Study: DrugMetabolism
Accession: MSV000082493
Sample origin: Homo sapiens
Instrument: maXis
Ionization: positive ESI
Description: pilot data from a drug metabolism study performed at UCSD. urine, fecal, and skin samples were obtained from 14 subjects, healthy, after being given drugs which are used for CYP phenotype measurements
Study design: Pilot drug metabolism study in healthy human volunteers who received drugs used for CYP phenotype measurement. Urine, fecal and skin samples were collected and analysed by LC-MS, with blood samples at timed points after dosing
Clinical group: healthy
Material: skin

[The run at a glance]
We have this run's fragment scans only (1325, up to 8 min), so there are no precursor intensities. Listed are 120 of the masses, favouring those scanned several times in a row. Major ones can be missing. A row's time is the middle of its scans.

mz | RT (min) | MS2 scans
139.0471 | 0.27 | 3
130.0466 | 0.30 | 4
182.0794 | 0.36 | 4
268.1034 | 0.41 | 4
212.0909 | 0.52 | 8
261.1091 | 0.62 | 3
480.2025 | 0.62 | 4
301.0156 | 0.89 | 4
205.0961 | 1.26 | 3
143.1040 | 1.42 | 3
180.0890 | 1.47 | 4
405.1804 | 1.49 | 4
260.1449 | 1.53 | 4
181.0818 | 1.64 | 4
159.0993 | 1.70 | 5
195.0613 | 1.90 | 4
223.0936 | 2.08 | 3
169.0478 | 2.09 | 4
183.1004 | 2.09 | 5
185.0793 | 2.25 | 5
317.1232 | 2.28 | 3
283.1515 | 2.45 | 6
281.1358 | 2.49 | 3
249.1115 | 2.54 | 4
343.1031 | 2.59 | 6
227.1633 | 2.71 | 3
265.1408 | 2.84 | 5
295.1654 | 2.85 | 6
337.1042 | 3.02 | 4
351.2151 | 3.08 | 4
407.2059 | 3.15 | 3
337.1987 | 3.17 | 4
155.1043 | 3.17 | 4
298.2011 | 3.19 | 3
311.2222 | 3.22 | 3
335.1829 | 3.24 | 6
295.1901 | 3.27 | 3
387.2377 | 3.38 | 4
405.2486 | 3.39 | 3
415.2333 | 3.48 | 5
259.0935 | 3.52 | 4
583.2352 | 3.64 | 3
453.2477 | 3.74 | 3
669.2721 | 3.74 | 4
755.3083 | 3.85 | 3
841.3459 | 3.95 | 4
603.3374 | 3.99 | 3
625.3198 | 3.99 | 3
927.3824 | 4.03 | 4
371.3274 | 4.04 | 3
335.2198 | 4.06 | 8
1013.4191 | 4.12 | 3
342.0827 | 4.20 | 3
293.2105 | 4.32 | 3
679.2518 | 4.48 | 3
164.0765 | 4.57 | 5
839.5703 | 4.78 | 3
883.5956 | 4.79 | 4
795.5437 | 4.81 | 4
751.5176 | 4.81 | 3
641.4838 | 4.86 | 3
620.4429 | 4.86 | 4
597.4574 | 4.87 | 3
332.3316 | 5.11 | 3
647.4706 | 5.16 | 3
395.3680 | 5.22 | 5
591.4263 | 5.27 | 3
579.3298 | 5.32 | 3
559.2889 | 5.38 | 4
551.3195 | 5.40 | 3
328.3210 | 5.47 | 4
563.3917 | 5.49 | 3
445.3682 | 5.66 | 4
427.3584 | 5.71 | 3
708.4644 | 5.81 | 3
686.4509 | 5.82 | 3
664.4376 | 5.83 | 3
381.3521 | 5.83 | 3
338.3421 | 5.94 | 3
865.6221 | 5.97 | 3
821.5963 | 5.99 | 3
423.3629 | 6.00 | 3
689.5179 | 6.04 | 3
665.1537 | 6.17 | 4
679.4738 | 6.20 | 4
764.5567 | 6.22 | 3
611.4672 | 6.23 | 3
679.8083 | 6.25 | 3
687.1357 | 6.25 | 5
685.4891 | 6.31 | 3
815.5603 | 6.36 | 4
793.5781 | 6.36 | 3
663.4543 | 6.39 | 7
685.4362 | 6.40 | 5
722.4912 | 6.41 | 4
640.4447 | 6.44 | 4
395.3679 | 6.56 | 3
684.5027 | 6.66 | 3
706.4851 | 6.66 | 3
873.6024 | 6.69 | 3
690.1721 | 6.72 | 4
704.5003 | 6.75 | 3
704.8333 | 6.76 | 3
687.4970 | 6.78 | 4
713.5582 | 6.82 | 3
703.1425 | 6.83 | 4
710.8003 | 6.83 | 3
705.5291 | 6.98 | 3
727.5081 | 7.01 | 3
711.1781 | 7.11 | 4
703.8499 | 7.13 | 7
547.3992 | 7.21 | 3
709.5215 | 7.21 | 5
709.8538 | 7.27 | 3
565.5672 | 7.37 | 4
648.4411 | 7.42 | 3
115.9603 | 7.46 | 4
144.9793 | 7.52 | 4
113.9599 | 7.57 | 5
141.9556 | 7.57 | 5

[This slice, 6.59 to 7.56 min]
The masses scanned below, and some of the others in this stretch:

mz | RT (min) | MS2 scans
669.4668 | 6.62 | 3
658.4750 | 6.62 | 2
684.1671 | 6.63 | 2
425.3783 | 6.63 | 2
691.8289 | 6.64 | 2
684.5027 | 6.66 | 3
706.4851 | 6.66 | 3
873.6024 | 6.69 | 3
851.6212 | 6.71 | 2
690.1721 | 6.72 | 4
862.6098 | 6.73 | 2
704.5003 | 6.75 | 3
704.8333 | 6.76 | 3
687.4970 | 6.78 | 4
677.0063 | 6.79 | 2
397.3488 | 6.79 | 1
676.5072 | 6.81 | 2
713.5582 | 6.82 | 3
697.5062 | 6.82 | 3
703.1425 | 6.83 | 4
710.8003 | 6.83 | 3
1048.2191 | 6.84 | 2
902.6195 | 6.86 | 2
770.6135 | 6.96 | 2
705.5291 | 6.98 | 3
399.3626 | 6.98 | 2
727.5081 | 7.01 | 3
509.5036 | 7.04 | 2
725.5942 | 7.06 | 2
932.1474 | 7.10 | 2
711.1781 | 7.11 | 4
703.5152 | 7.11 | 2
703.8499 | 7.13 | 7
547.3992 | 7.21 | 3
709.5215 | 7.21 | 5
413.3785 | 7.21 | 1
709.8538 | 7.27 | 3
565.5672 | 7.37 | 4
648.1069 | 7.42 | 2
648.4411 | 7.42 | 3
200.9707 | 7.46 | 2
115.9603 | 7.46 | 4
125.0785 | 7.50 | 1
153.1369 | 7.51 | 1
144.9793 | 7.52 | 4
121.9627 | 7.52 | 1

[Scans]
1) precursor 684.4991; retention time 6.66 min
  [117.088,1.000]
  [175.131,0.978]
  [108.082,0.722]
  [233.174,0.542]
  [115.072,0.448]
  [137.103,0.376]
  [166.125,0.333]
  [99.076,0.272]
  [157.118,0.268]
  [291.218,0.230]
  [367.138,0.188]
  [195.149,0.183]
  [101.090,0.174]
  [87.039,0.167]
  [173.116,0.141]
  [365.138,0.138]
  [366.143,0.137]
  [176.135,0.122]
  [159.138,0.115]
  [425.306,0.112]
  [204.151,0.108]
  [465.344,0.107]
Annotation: By mass alone: 108.082 C7H10N+. No formula scored well. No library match.

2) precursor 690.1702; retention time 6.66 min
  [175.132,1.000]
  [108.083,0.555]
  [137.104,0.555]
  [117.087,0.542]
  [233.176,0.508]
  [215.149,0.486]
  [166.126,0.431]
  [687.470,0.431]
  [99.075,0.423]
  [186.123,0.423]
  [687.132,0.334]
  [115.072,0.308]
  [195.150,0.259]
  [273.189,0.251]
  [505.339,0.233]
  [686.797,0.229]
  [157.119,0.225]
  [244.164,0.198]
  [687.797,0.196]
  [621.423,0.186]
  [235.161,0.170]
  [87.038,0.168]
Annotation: No formula scored well. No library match.

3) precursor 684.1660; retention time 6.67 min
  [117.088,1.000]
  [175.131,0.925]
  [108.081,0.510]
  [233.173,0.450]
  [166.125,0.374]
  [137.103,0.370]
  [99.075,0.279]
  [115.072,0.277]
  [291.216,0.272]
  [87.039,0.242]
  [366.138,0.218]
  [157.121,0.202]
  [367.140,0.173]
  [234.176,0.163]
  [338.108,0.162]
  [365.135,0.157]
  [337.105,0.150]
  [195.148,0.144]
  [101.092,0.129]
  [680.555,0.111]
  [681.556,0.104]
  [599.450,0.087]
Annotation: By mass alone: 108.081 C7H10N+. No formula scored well. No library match.

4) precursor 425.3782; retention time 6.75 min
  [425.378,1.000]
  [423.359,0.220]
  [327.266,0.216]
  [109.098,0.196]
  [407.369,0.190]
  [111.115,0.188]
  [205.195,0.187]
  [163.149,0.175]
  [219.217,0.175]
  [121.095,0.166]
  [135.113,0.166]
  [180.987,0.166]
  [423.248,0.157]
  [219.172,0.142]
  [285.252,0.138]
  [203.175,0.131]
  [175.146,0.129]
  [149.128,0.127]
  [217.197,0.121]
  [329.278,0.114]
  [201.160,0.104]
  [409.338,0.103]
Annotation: The ion is C30H49O+.

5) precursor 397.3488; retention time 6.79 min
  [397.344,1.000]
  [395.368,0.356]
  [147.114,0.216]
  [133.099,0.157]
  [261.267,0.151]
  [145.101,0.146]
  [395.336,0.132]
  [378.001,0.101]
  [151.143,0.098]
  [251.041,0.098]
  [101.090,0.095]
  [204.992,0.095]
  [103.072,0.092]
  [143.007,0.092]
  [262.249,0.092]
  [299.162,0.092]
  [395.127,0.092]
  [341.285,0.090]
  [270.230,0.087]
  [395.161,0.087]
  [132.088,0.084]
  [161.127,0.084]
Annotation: Best ion formula, uncertain: C28H45O+. A better scan would help confirm this.

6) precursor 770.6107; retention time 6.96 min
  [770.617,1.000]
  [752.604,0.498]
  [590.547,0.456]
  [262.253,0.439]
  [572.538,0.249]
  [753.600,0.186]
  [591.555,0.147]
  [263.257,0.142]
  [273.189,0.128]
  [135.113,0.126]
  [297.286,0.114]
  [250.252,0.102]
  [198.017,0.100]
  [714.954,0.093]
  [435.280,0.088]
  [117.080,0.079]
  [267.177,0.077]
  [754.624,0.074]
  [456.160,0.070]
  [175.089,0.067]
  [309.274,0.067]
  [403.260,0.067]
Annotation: Ion C44H84NO9+, likely [M+H]+ of C44H83NO9; structure open.
Annotated peaks: 250.252 C17H32N+; 262.253 C18H32N+; 267.177 C12H27O6+; 403.260 C28H35O2+; 572.538 C38H70NO2+; 590.547 C38H72NO3+; 752.604 C44H82NO8+ (H2O lost); 770.617 C44H84NO9+ (precursor)

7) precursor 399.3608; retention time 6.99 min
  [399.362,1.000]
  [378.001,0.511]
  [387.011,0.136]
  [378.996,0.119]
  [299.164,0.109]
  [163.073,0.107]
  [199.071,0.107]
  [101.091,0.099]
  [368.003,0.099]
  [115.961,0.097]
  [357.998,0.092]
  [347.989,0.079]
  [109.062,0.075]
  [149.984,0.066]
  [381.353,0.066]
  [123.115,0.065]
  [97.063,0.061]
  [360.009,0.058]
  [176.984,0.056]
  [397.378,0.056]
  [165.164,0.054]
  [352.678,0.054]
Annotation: Best ion formula, uncertain: C28H47O+. A better scan would help confirm this.

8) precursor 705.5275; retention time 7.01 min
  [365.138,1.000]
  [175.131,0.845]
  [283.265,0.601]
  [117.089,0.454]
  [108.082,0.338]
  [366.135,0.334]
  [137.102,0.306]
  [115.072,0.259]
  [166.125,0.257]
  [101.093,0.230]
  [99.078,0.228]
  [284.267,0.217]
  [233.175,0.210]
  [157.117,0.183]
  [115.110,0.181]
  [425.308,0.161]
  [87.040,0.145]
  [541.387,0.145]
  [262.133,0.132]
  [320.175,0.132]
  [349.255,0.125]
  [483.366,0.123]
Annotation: By mass alone: 108.082 C7H10N+. No formula scored well. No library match.

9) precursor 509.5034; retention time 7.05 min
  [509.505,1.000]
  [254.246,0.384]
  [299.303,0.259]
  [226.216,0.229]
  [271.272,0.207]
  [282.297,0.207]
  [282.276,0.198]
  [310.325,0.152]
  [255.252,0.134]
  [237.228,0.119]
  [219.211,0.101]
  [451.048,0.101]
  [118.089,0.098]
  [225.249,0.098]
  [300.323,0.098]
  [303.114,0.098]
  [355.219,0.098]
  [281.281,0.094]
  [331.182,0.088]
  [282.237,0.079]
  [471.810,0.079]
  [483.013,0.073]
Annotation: The ion is C32H65N2O2+. A better scan would help confirm this.

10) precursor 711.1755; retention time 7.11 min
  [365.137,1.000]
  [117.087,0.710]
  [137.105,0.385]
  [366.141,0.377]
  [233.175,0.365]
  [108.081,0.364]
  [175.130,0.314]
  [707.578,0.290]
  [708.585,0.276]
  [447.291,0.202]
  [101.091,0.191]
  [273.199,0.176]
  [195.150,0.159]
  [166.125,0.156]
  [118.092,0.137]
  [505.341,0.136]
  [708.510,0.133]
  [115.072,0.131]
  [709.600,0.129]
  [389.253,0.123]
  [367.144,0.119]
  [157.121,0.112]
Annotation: By mass alone: 108.081 C7H10N+. No formula scored well. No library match.

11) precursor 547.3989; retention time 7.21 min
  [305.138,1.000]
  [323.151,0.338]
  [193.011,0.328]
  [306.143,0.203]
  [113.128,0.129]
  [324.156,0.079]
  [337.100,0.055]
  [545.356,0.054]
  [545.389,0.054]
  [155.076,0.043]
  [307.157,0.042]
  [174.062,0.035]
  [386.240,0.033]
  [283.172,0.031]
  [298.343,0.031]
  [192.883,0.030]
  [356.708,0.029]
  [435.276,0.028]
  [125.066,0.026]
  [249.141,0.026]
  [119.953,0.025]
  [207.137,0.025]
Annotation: Ion C33H55O6+, likely [M+H]+ of C33H54O6; structure open. A better scan would help confirm this.
Chance of each structure for C33H54O6 [M+H]+: Tris(2-ethylhexyl)trimellitate, CCCCC(CC)COC(=O)c1ccc(C(=O)OCC(CC)CCCC)c(C(=O)OCC(CC)CCCC)c1, p=0.17; trioctyl benzene-1,2,4-tricarboxylate, CCCCCCCCOC(=O)c1ccc(C(=O)OCCCCCCCC)c(C(=O)OCCCCCCCC)c1, p=0.13; other, p=0.70
Annotated peaks: 193.011 C9H5O5+; 305.138 C17H21O5+

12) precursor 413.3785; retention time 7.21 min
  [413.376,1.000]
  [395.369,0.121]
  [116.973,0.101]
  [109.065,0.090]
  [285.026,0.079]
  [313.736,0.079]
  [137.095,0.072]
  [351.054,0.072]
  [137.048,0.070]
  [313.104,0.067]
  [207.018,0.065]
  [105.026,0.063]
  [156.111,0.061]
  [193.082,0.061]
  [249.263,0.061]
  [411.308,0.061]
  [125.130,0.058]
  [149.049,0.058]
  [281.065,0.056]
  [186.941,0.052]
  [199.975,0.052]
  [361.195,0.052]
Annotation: Best ion formula, uncertain: C29H49O+.

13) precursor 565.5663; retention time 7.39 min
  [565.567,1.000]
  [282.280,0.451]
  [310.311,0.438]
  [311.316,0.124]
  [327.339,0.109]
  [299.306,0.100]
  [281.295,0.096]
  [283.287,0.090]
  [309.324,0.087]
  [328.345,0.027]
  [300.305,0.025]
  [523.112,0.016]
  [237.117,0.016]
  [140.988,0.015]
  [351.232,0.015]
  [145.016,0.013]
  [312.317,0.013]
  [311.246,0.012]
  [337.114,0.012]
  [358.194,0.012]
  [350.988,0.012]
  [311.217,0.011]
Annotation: [M+H]+ of C36H72N2O2; probably N-[2-(hexadecanoylamino)ethyl]octadecanamide, CCCCCCCCCCCCCCCCCC(=O)NCCNC(=O)CCCCCCCCCCCCCCC or a near isomer.
Annotated peaks: 281.295 C18H37N2+; 282.280 C18H36NO+; 299.306 C18H39N2O+; 309.324 C20H41N2+; 310.311 C20H40NO+; 327.339 C20H43N2O+; 565.567 C36H73N2O2+ (precursor)

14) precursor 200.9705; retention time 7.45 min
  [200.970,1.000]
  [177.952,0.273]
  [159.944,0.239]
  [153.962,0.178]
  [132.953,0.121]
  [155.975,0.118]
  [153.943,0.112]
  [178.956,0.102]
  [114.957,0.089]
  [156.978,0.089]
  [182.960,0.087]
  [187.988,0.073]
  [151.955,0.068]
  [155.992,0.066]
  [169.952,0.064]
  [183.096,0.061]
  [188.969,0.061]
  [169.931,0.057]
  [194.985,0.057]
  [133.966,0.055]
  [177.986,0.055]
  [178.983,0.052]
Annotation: Reads as inorganic or metal-containing ion. A better scan would help confirm this.

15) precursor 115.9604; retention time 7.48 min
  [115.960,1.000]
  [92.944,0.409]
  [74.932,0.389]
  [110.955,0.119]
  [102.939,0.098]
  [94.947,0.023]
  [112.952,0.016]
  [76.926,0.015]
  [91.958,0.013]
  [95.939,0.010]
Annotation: Reads as inorganic or metal-containing ion.

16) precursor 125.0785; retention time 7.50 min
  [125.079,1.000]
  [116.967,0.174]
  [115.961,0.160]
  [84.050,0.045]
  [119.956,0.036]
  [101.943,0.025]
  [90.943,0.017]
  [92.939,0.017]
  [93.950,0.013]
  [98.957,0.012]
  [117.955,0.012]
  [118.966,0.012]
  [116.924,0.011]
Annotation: Reads as inorganic or metal-containing ion.

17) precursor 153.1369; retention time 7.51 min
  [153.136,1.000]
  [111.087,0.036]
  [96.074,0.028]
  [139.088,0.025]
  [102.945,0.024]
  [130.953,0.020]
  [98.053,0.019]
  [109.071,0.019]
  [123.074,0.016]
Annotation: Best ion formula, uncertain: C9H17N2+. A better scan would help confirm this.

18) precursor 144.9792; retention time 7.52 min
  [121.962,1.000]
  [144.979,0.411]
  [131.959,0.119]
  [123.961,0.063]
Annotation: Reads as inorganic or metal-containing ion. A better scan would help confirm this.

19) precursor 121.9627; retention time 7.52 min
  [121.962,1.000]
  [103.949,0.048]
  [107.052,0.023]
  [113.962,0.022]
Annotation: Reads as inorganic or metal-containing ion. A better scan would help confirm this.

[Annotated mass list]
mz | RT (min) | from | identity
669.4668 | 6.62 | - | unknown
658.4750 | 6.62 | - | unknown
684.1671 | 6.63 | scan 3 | unknown
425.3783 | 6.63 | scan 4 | probably C30H49O+
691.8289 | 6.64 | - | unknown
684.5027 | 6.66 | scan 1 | unknown
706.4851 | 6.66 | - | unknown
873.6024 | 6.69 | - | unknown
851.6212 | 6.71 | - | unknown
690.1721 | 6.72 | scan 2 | unknown
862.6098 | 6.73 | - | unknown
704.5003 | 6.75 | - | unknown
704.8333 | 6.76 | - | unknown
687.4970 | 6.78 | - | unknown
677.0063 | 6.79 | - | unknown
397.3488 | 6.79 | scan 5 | tentatively C28H45O+
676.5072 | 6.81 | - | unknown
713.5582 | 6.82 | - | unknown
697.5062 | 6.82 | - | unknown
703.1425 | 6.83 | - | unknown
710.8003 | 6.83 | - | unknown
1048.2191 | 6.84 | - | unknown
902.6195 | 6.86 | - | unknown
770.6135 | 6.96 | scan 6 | probably C44H83NO9 [M+H]+
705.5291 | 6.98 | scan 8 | unknown
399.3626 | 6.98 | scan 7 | tentatively C28H47O+
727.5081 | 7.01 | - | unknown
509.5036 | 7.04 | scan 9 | probably C32H65N2O2+
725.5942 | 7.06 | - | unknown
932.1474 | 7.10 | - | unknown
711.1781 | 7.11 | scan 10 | unknown
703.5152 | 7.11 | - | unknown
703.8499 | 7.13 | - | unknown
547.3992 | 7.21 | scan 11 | probably C33H54O6 [M+H]+
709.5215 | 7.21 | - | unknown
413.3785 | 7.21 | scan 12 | tentatively C29H49O+
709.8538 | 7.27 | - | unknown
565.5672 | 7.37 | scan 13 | likely N-[2-(hexadecanoylamino)ethyl]octadecanamide or an isomer, C36H72N2O2 [M+H]+, usually a lab contaminant
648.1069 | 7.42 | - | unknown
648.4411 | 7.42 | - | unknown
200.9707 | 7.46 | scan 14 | probably an inorganic or metal-containing ion
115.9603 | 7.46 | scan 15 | probably an inorganic or metal-containing ion
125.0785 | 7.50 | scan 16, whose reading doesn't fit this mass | unknown
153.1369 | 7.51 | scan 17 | tentatively C9H17N2+
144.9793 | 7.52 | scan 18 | probably an inorganic or metal-containing ion
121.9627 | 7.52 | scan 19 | probably an inorganic or metal-containing ion